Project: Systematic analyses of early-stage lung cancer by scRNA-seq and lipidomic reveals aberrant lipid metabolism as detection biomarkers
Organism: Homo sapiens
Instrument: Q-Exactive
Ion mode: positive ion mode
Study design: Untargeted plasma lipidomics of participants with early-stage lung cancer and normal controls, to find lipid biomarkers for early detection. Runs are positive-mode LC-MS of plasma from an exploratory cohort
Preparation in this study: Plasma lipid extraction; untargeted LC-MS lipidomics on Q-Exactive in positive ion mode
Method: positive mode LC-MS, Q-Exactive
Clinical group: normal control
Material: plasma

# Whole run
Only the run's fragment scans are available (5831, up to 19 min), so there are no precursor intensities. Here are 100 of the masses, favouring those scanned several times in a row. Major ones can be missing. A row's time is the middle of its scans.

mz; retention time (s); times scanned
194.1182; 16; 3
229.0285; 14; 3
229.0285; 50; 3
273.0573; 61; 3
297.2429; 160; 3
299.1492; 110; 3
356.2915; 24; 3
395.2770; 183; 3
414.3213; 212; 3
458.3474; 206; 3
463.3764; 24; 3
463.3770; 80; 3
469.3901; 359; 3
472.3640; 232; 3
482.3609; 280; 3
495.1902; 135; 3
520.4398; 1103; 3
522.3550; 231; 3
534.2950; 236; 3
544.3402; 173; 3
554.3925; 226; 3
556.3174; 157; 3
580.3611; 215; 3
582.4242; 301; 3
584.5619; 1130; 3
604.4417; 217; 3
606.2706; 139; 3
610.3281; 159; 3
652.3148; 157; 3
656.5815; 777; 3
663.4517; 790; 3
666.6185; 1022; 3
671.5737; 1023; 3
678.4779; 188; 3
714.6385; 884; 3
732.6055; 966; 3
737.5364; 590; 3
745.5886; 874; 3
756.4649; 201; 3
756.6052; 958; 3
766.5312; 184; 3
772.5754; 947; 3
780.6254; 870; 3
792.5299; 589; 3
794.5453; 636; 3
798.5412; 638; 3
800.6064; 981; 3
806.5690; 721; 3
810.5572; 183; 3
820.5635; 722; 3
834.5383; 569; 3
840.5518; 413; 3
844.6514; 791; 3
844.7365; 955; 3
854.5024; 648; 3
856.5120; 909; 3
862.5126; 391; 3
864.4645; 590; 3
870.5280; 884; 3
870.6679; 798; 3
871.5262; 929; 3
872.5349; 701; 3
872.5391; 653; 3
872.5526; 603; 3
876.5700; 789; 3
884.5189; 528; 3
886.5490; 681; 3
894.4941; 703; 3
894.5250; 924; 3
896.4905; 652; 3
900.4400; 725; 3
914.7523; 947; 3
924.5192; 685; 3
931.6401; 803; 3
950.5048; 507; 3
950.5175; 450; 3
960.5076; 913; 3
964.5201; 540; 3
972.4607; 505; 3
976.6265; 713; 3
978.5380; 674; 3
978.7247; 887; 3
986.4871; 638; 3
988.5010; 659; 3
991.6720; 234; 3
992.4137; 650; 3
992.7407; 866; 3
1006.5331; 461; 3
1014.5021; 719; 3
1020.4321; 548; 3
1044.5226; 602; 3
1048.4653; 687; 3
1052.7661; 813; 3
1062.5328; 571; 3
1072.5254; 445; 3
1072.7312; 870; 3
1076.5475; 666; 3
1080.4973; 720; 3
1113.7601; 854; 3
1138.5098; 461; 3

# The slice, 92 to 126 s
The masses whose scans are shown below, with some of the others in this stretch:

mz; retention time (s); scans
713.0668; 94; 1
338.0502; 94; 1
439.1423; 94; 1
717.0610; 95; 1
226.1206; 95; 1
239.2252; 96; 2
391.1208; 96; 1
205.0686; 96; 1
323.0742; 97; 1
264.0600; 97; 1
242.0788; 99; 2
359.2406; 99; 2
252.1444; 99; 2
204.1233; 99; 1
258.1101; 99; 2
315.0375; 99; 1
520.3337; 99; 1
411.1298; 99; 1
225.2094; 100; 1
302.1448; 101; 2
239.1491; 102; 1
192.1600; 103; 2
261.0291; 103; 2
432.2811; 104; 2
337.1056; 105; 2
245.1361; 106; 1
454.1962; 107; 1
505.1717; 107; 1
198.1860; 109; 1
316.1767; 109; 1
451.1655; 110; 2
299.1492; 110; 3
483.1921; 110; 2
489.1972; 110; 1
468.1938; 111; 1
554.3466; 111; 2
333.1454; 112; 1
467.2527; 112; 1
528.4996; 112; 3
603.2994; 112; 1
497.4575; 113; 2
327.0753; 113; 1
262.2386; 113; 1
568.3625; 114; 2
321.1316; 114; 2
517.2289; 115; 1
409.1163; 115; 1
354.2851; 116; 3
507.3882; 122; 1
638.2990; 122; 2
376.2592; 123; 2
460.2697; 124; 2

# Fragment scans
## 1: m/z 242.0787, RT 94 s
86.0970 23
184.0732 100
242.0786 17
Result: Small ions: 86.0970 C5H12N+. Candidate ion formulas, none certain: C7H17NO6P+ 0.57. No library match.

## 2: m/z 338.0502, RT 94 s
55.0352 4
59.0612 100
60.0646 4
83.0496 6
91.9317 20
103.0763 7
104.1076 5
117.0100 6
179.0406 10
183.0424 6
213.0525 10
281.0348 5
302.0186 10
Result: Small ions: 104.1076 C5H14NO+, 103.0763 C5H11O2+, 59.0612 C2H7N2+. Formula: undetermined. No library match.

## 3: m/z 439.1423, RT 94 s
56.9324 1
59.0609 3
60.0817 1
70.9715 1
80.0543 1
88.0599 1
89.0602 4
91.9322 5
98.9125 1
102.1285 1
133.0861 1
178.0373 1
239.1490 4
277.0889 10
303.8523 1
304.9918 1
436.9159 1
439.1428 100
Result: Losses from the precursor: C6H10O5 to 277.0889. Small ions: 102.1285 C6H16N+, 89.0602 C4H9O2+, 60.0817 C3H10N+, 59.0609 C2H7N2+. Often a marker: 89.0602 (polyethylene glycol unit); isomers are possible. Formula: undetermined. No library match.

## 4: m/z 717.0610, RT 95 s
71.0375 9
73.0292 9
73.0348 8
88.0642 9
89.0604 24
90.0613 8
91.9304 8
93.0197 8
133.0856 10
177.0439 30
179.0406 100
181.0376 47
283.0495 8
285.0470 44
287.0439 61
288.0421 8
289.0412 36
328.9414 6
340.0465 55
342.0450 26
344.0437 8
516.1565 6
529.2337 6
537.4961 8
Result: Small ions: 89.0604 C4H9O2+, 73.0292 C3H5O2+. Often a marker: 89.0604 (polyethylene glycol unit); isomers are possible. Formula: undetermined. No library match.

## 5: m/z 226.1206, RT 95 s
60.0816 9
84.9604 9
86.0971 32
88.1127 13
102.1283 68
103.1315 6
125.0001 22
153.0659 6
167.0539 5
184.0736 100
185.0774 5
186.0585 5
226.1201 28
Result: Tentative composition C8H21NO4P+. The call may need more than this one scan. Confidence 0.78.
Fragment ions: 226.1201 C8H21NO4P+ precursor; 125.0001 C2H6O4P+; 102.1283 C6H16N+; 88.1127 C5H14N+; 86.0971 C5H12N+; 60.0816 C3H10N+

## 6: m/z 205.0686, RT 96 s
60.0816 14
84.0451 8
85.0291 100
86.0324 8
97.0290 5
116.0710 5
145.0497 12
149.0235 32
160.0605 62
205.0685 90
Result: [M+Na]+ of C6H14O6; probably Mannitol, OCC(O)C(O)C(O)C(O)CO or a near isomer. A better scan would help confirm this. Confidence 0.87.
Fragment ions: 205.0685 C6H14NaO6+ precursor; 145.0497 C6H9O4+; 97.0290 C5H5O2+; 85.0291 C4H5O2+

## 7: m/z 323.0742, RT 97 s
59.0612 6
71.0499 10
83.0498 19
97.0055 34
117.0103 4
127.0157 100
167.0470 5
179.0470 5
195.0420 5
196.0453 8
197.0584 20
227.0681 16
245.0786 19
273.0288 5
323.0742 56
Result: Ion C10H20KO9+, likely [M+K]+ of C10H20O9; structure open. Another ion of the same compound would help confirm this. Confidence 0.85.
Fragment ions: 323.0742 C10H20KO9+ precursor; 245.0786 C9H18KO5+; 227.0681 C9H16KO4+; 197.0584 C8H14KO3+; 195.0420 C8H12KO3+; 179.0470 C8H12KO2+; 167.0470 C7H12KO2+; 127.0157 C4H8KO2+; 117.0103 C6H6K+; 97.0055 C3H6KO+; 83.0498 C5H7O+; 71.0499 C4H7O+

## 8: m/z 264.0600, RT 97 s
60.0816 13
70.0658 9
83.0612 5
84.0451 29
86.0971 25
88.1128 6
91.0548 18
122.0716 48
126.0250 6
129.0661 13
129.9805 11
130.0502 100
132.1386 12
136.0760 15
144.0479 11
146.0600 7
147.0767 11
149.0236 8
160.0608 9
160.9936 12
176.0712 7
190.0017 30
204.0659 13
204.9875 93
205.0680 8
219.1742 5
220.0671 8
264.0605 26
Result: Tentative composition C7H16NNaO6P+. Another ion of the same compound would help confirm this. Confidence 0.69.
Fragment ions: 264.0605 C7H16NNaO6P+ precursor; 204.9875 C4H7NaO6P+; 130.0502 C5H8NO3+; 91.0548 C7H7+; 88.1128 C5H14N+; 86.0971 C5H12N+; 84.0451 C4H6NO+; 70.0658 C4H8N+; 60.0816 C3H10N+

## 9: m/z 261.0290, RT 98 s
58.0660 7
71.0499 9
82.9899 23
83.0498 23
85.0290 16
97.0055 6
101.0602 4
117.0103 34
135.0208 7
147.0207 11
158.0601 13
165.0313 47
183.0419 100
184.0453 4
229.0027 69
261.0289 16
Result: Likely calcium adduct ion: CaC8H13O7+. Confidence 0.67.

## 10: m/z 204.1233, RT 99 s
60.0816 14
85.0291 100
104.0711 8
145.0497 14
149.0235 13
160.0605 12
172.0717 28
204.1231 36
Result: Tentatively Acetylcarnitine, CC(=O)OC(CC(=O)O)C[N+](C)(C)C or a related isomer (C9H18NO4, [M]+). Confidence 0.55.
Fragment ions: 204.1231 C9H18NO4+ precursor; 160.0605 C6H10NO4+; 145.0497 C6H9O4+; 104.0711 C4H10NO2+; 85.0291 C4H5O2+; 60.0816 C3H10N+

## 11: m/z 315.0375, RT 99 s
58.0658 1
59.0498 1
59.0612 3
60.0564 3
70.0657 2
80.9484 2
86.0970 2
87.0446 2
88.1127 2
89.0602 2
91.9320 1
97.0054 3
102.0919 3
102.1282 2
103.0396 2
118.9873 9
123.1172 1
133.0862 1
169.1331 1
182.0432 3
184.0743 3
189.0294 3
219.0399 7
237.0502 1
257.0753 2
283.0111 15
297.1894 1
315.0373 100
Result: Losses from the precursor: CH4O to 283.0111. Small ions: 103.0396 C4H7O3+, 102.1282 C6H16N+, 89.0602 C4H9O2+, 88.1127 C5H14N+, 87.0446 C4H7O2+, 86.0970 C5H12N+, 70.0657 C4H8N+, 59.0612 C2H7N2+, 59.0498 C3H7O+, 58.0658 C3H8N+. Formula: undetermined. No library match.

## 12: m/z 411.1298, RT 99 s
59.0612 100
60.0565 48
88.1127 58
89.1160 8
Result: Small ions: 88.1127 C5H14N+, 59.0612 C2H7N2+. Candidate ion formulas, none certain: C20H19N4O6+ 0.18. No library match.

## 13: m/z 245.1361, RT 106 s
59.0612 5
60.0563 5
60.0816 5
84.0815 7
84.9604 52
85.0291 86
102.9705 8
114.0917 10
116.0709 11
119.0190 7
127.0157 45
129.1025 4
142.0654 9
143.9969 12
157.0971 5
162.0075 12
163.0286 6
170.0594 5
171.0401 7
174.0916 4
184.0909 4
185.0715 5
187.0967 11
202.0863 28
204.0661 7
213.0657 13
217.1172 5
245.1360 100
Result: Small ions: 84.0815 C5H10N+, 60.0816 C3H10N+, 59.0612 C2H7N2+. Formula: undetermined. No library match.

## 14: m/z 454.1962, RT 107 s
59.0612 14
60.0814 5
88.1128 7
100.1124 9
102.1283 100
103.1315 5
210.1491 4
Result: Small ions: 102.1283 C6H16N+, 100.1124 C6H14N+, 88.1128 C5H14N+, 59.0612 C2H7N2+. Candidate ion formulas, none certain: C24H28N3O6+ 0.10. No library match.

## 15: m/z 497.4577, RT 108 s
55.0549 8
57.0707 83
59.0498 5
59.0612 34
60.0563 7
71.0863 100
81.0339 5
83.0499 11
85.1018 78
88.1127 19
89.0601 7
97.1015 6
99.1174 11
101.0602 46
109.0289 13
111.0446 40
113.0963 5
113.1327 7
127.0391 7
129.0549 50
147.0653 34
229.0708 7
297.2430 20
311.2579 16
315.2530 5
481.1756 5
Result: Composition C31H61O4+; not identified further. Confidence 0.99. Class: Fatty Acyls.
Fragment ions: 315.2530 C18H35O4+; 311.2579 C19H35O3+; 297.2430 C18H33O3+; 147.0653 C6H11O4+; 129.0549 C6H9O3+; 127.0391 C6H7O3+; 113.1327 C8H17+; 113.0963 C7H13O+; 111.0446 C6H7O2+; 109.0289 C6H5O2+; 101.0602 C5H9O2+; 99.1174 C7H15+; 97.1015 C7H13+; 85.1018 C6H13+; 83.0499 C5H7O+; 81.0339 C5H5O+; 71.0863 C5H11+; 59.0498 C3H7O+; 57.0707 C4H9+; 55.0549 C4H7+

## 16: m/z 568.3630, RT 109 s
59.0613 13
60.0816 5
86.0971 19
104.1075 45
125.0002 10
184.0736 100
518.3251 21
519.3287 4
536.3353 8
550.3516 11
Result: Ion C27H55NO9P+, likely [M+H]+ of C27H54NO9P; structure open. Confidence 0.99.
Fragment ions: 550.3516 C27H53NO8P+; 536.3353 C26H51NO8P+; 518.3251 C26H49NO7P+; 125.0002 C2H6O4P+; 104.1075 C5H14NO+; 86.0971 C5H12N+; 60.0816 C3H10N+
Structure candidates for C27H54NO9P [M+H]+, most likely first: 0.14 COC(=O)CCCCCCCCCCCCCCCCC(=O)OCC(O)COP(=O)([O-])OCC[N+](C)(C)C (in silico); 0.86 not listed

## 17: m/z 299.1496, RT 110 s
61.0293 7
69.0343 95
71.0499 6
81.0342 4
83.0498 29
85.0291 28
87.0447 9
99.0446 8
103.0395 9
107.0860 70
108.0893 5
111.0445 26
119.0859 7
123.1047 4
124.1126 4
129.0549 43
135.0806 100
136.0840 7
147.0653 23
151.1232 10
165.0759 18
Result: Ion C15H23O6+, likely [M+H]+ of C15H22O6; structure open. Confidence 0.98.
Fragment ions: 165.0759 C6H13O5+; 147.0653 C6H11O4+; 135.0806 C9H11O+; 129.0549 C6H9O3+; 119.0859 C9H11+; 111.0445 C6H7O2+; 107.0860 C8H11+; 103.0395 C4H7O3+; 99.0446 C5H7O2+; 87.0447 C4H7O2+; 85.0291 C4H5O2+; 83.0498 C5H7O+; 81.0342 C5H5O+; 71.0499 C4H7O+; 69.0343 C4H5O+; 61.0293 C2H5O2+
Structure candidates for C15H22O6 [M+H]+, most likely first: 0.14 Cc1ccc(C2OCC(O)C(C(O)C(O)CO)O2)cc1C; 0.11 Cc1ccc(C2OC(CO)C(O)C(C(O)CO)O2)cc1C; 0.05 Cc1ccc(C2OCC(O)C(C(O)C(O)CO)O2)c(C)c1; 0.70 not listed

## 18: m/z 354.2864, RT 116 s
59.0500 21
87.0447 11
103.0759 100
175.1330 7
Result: Ion C17H40NO6+, likely [M+NH4]+ of C17H36O6; structure open. Confidence 0.95. Class: Organooxygen compounds.
Fragment ions: 175.1330 C9H19O3+; 103.0759 C5H11O2+; 87.0447 C4H7O2+; 59.0500 C3H7O+
Structure candidates for C17H36O6 [M+NH4]+, most likely first: 0.42 CCCCOCCOCCOCOCCOCCOCCCC; 0.58 not listed

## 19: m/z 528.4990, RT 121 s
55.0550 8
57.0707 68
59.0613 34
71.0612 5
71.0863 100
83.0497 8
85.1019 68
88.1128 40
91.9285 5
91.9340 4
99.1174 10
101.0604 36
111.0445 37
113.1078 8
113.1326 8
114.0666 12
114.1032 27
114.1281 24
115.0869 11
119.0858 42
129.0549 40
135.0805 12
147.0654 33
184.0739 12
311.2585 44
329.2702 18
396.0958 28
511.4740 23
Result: Composition C32H66NO4+; not identified further. Confidence 1.00.
Fragment ions: 511.4740 C32H63O4+; 329.2702 C19H37O4+; 147.0654 C6H11O4+; 135.0805 C9H11O+; 129.0549 C6H9O3+; 119.0858 C9H11+; 113.1326 C8H17+; 111.0445 C6H7O2+; 101.0604 C5H9O2+; 99.1174 C7H15+; 85.1019 C6H13+; 83.0497 C5H7O+; 71.0863 C5H11+; 57.0707 C4H9+; 55.0550 C4H7+

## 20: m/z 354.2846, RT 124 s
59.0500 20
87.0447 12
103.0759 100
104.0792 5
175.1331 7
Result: Ion C17H40NO6+, likely [M+NH4]+ of C17H36O6; structure open. Confidence 0.95. Class: Organooxygen compounds.
Fragment ions: 175.1331 C9H19O3+; 103.0759 C5H11O2+; 87.0447 C4H7O2+; 59.0500 C3H7O+
Structure candidates for C17H36O6 [M+NH4]+, most likely first: 0.42 CCCCOCCOCCOCOCCOCCOCCCC; 0.58 not listed

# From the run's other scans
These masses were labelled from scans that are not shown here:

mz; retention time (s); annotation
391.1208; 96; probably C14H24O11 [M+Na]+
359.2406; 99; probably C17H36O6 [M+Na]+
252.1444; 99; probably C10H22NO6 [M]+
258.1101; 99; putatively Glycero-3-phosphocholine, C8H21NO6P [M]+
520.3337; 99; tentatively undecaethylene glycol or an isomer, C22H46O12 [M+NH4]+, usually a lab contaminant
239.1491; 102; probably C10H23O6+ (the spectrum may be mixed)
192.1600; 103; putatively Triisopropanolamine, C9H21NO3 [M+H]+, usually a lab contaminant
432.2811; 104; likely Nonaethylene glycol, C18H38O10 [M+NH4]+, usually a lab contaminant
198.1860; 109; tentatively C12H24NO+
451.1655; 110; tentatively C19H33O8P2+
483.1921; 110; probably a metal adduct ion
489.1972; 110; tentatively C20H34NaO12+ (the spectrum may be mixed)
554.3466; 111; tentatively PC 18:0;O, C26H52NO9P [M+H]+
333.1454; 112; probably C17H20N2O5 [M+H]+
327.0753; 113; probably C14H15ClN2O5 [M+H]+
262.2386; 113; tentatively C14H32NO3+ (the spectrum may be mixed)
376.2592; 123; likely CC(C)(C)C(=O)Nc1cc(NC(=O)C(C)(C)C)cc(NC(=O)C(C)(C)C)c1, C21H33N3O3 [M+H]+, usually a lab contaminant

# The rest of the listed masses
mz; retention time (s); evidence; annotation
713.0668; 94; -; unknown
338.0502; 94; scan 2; unknown
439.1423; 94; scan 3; unknown
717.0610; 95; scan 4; unknown
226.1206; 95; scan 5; tentatively C8H21NO4P+
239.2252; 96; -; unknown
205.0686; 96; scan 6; likely Mannitol or an isomer, C6H14O6 [M+Na]+
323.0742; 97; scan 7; probably C10H20O9 [M+K]+
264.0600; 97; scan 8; tentatively C7H16NNaO6P+
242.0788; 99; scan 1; unknown
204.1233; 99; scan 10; tentatively Acetylcarnitine or an isomer, C9H18NO4 [M]+
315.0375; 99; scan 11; unknown
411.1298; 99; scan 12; unknown
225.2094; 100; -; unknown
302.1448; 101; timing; probably [M+NH4]+ of the molecule that gives 323.0742 (C10H20O9)
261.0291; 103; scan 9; probably a calcium adduct ion
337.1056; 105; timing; probably [M+K]+ of the molecule that gives 299.1492 (C15H22O6)
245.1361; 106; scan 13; unknown
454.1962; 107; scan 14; unknown
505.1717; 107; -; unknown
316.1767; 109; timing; probably [M+NH4]+ of the molecule that gives 299.1492 (C15H22O6)
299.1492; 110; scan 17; probably C15H22O6 [M+H]+
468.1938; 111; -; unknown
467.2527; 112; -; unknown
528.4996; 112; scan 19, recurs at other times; C32H66NO4+ (perhaps background, or a peak's tail)
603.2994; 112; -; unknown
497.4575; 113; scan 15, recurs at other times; C31H61O4+ (perhaps background, or a peak's tail)
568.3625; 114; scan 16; probably C27H54NO9P [M+H]+
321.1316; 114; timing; probably [M+Na]+ of the molecule that gives 299.1492 (C15H22O6)
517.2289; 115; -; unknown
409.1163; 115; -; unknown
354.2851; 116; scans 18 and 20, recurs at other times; probably C17H36O6 [M+NH4]+ (perhaps background, or a peak's tail)
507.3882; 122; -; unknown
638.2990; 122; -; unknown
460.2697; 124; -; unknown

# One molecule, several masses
- At 97 s, 2 masses probably come from one molecule, C10H20O9: 323.0742 [M+K]+ and 302.1448 [M+NH4]+.
- At 110 s, 4 masses probably come from one molecule, C15H22O6: 299.1492 [M+H]+, 321.1316 [M+Na]+, 316.1767 [M+NH4]+ and 337.1056 [M+K]+.